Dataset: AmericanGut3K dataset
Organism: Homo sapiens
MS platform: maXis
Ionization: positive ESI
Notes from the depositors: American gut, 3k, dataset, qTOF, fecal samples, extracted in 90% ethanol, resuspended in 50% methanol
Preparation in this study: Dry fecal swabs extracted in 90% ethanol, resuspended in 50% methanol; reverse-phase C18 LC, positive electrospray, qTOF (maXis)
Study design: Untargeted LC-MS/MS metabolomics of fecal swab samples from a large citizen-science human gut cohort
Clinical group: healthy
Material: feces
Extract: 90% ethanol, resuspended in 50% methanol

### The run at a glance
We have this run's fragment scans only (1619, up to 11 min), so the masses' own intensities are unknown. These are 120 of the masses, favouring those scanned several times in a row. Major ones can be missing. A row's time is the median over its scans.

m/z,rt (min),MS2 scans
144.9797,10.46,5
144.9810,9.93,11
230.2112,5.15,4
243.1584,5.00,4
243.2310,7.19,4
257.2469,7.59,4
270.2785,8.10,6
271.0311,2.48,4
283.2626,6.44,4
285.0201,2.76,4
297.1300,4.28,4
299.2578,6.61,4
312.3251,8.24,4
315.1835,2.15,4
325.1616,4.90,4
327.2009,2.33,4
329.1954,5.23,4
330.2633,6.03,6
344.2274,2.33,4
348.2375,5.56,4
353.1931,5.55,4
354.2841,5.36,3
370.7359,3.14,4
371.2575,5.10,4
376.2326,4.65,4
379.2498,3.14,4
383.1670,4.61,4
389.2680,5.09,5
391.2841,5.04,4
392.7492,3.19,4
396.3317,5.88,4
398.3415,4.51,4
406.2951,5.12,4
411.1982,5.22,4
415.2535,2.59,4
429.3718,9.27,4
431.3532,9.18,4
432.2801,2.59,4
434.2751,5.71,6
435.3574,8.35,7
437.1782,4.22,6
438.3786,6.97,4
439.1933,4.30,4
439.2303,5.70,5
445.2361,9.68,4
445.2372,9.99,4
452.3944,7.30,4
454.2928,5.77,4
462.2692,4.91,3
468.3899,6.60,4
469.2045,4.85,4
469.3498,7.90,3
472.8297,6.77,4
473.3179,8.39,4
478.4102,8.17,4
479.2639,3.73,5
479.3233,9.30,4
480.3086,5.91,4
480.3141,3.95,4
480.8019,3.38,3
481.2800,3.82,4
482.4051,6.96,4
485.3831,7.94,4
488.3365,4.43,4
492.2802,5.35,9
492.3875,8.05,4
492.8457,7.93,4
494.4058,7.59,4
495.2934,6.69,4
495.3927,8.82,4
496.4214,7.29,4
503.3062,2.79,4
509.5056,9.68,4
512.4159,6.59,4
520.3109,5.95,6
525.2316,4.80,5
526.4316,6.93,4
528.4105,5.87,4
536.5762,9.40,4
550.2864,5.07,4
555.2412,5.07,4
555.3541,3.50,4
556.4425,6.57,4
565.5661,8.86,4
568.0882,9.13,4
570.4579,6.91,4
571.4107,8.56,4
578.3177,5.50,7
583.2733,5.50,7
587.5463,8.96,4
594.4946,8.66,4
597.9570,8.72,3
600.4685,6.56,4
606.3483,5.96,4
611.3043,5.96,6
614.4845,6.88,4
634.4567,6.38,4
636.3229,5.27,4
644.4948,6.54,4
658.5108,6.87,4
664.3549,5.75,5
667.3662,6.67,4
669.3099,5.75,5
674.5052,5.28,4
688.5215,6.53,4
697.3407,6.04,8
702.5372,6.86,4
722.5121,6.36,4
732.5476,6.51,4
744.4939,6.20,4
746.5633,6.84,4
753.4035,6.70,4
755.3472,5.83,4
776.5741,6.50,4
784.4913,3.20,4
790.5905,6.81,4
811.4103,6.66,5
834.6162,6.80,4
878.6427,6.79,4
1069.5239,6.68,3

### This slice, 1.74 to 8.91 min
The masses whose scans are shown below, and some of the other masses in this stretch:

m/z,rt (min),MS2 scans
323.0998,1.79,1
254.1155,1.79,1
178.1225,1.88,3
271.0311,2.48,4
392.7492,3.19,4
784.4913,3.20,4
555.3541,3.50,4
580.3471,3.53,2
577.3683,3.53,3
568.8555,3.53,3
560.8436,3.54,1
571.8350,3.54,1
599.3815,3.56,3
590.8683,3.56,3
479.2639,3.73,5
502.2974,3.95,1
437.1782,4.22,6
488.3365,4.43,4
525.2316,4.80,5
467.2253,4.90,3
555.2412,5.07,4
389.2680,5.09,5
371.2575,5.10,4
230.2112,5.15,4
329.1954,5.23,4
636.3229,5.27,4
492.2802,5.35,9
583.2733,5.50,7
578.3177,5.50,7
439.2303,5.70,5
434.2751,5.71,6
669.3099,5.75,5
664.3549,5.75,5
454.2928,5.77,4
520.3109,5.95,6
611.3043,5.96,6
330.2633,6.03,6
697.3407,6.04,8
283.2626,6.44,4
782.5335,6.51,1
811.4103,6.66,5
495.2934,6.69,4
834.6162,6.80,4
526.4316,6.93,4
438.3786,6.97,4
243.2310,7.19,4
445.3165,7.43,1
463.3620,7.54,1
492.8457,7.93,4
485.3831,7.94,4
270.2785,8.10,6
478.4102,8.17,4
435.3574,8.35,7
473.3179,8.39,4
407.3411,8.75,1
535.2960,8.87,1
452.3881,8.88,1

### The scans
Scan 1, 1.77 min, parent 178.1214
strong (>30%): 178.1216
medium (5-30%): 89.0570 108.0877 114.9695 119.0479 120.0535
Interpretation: Ion formula C11H16NO+; adduct and structure open. A better scan would help confirm this.

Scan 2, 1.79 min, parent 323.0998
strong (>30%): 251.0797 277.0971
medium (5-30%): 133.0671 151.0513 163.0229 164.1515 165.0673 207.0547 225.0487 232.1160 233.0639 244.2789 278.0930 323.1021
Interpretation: Best ion formula, uncertain: C11H20N2O7P+. A better scan would help confirm this.

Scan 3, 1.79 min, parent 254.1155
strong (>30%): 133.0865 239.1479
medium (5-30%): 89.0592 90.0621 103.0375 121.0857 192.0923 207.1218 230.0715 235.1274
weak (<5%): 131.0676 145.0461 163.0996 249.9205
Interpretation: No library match. Formula: undetermined. Fragments with one fitting formula: 133.0865 C6H13O3+, 121.0857 C5H13O3+, 89.0592 C4H9O2+. Often a marker: 133.0865 (polyethylene glycol unit), 89.0592 (polyethylene glycol unit); isomers are possible.

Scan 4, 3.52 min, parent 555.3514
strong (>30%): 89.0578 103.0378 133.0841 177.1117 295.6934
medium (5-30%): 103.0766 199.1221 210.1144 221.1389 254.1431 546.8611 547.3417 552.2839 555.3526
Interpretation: Best ion formula, uncertain: C30H51O9+. A better scan would help confirm this. Much of the strong signal is not assigned to this ion.

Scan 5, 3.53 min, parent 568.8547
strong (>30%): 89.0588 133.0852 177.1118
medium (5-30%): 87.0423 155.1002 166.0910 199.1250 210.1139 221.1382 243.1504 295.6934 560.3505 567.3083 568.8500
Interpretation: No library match. Formula: undetermined. Fragments with one fitting formula: 89.0588 C4H9O2+. Often a marker: 89.0588 (polyethylene glycol unit); isomers are possible.

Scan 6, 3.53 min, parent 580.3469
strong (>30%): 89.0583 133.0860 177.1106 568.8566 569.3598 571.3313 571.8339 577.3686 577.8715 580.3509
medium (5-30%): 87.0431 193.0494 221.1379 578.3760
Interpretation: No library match. Formula: undetermined. Fragments with one fitting formula: 133.0860 C6H13O3+, 87.0431 C4H7O2+. Often a marker: 133.0860 (polyethylene glycol unit); isomers are possible.

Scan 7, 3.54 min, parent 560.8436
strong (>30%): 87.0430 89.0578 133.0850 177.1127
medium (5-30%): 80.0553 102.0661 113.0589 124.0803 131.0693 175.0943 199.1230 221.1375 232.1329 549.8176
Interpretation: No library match. Formula: undetermined. Fragments with one fitting formula: 87.0430 C4H7O2+.

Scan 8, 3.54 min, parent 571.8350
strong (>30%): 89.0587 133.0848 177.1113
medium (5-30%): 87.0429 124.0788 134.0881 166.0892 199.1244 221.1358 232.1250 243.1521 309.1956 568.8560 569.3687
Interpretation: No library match. Formula: undetermined. Fragments with one fitting formula: 89.0587 C4H9O2+, 87.0429 C4H7O2+. Often a marker: 89.0587 (polyethylene glycol unit); isomers are possible.

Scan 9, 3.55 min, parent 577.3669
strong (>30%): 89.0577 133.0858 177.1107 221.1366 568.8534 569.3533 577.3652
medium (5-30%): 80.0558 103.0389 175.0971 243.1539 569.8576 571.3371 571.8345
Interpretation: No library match. Formula: undetermined. Fragments with one fitting formula: 103.0389 C4H7O3+.

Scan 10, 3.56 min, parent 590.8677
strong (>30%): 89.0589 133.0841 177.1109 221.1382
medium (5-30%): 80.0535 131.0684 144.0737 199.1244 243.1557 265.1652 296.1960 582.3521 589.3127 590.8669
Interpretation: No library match. Formula: undetermined. Fragments with one fitting formula: 89.0589 C4H9O2+. Often a marker: 89.0589 (polyethylene glycol unit); isomers are possible.

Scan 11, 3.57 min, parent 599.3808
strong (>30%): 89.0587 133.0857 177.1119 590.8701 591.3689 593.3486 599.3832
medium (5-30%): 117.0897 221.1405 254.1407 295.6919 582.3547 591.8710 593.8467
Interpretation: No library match. Formula: undetermined. Neutral losses: NH3 to 582.3547. Fragments with one fitting formula: 89.0587 C4H9O2+. Often a marker: 89.0587 (polyethylene glycol unit); isomers are possible.

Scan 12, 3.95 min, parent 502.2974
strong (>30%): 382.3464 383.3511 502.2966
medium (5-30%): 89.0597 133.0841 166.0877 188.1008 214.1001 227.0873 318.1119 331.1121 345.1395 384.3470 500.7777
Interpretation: Best ion formula, uncertain: C27H45NNaO4S+. Another ion of the same compound would help confirm this.

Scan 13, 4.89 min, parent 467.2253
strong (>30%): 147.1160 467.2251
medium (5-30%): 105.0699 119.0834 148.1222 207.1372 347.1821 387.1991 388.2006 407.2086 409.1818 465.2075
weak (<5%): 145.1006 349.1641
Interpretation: Best ion formula, uncertain: C22H36NaO9+. A better scan would help confirm this.
Peak formulas, by exact mass:
105.0699 C8H9+
145.1006 C11H13+
147.1160 C11H15+
207.1372 C13H19O2+
347.1821 C18H28NaO5+ (loss of C4H8O4)
349.1641 C19H25O6+
409.1818 C19H30NaO8+ (loss of C3H6O)
467.2251 C22H36NaO9+ precursor

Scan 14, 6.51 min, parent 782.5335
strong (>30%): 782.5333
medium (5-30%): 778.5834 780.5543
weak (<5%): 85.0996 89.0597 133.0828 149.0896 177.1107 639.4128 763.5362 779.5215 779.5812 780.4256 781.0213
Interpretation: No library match. Formula: undetermined. Fragments with one fitting formula: 89.0597 C4H9O2+. Often a marker: 89.0597 (polyethylene glycol unit); isomers are possible.

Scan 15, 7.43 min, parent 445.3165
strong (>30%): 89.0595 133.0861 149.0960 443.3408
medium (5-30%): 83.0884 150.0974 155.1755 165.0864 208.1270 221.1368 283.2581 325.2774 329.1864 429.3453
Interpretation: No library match. Formula: undetermined. Fragments with one fitting formula: 133.0861 C6H13O3+, 89.0595 C4H9O2+. Often a marker: 133.0861 (polyethylene glycol unit), 89.0595 (polyethylene glycol unit); isomers are possible.

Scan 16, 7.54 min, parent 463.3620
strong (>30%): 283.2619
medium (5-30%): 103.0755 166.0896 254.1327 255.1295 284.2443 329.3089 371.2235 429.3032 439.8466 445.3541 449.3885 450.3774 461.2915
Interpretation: Best ion formula, uncertain: C25H51O7+.
Peak formulas, by exact mass:
103.0755 C5H11O2+
283.2619 C18H35O2+ (loss of C7H16O5)
445.3541 C25H49O6+ (loss of H2O)

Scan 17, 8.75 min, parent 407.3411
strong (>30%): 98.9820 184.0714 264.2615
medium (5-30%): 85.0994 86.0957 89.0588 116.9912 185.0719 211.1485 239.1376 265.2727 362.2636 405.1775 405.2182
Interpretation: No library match. Formula: undetermined. Fragments with one fitting formula: 89.0588 C4H9O2+, 86.0957 C5H12N+.

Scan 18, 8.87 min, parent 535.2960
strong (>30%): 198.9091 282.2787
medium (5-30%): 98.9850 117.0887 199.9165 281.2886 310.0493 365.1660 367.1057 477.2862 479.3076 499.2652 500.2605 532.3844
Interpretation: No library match. Formula: undetermined. Neutral losses: H2O + NH3 to 500.2605.

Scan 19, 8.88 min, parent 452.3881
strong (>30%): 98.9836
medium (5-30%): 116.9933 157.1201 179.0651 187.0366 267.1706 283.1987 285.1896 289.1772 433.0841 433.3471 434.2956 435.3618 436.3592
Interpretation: Best ion formula, uncertain: C24H55NO4P+. Another ion of the same compound would help confirm this.
Peak formulas, by exact mass:
98.9836 H4O4P+
267.1706 C12H28O4P+ (loss of C12H27N)

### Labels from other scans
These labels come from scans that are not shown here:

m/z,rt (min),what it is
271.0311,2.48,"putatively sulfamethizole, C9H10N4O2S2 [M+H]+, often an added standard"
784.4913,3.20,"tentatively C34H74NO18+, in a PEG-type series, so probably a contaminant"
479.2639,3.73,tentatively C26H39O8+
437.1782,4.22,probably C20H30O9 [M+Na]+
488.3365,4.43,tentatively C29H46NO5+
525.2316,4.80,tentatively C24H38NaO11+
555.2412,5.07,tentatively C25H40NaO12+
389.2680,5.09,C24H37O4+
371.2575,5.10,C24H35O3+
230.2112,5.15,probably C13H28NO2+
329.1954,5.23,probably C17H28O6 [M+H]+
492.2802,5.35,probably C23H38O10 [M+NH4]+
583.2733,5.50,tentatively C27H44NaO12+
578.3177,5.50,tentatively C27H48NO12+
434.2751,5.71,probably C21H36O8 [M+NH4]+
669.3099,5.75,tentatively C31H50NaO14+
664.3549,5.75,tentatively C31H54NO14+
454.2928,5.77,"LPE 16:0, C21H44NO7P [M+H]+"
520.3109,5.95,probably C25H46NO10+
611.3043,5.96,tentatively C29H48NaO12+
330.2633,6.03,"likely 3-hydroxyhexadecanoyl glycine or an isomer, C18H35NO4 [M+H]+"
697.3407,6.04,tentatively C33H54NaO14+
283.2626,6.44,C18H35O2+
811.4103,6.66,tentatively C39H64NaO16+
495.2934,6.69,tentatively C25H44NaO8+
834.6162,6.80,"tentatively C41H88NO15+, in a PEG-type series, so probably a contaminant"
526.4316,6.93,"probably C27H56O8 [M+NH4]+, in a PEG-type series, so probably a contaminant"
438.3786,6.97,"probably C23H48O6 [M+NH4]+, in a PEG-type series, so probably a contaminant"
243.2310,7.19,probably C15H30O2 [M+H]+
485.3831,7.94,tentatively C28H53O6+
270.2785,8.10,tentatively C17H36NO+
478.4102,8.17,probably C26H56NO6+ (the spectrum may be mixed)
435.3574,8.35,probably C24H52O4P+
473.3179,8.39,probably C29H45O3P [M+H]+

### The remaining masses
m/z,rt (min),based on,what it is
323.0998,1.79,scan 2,tentatively C11H20N2O7P+
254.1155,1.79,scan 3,unassigned
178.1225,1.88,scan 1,probably C11H16NO+
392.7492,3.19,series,"probably a PEG-type polymer or detergent, one of a series with steps of C2H4O"
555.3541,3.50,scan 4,"tentatively C30H51O9+ (the spectrum may be mixed), in a PEG-type series, so probably a contaminant"
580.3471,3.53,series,"probably a PEG-type polymer or detergent, one of a series with steps of C2H4O"
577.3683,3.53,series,"probably a PEG-type polymer or detergent, one of a series with steps of C2H4O"
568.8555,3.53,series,"probably a PEG-type polymer or detergent, one of a series with steps of C2H4O"
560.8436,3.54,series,"probably a PEG-type polymer or detergent, one of a series with steps of C2H4O"
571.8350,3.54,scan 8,unassigned
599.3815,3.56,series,"probably a PEG-type polymer or detergent, one of a series with steps of C2H4O"
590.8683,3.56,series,"probably a PEG-type polymer or detergent, one of a series with steps of C2H4O"
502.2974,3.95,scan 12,tentatively C27H45NNaO4S+
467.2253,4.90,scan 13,tentatively C22H36NaO9+
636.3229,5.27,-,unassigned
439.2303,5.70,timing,probably [M+Na]+ of the molecule that gives 434.2751 (C21H36O8)
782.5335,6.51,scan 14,unassigned
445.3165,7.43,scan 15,unassigned
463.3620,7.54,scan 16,tentatively C25H51O7+
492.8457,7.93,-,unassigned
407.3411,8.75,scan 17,unassigned
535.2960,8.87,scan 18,unassigned
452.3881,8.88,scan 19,tentatively C24H55NO4P+

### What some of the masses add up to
- At 5.71 min, 2 masses probably come from one molecule, C21H36O8: 434.2751 [M+NH4]+ and 439.2303 [M+Na]+.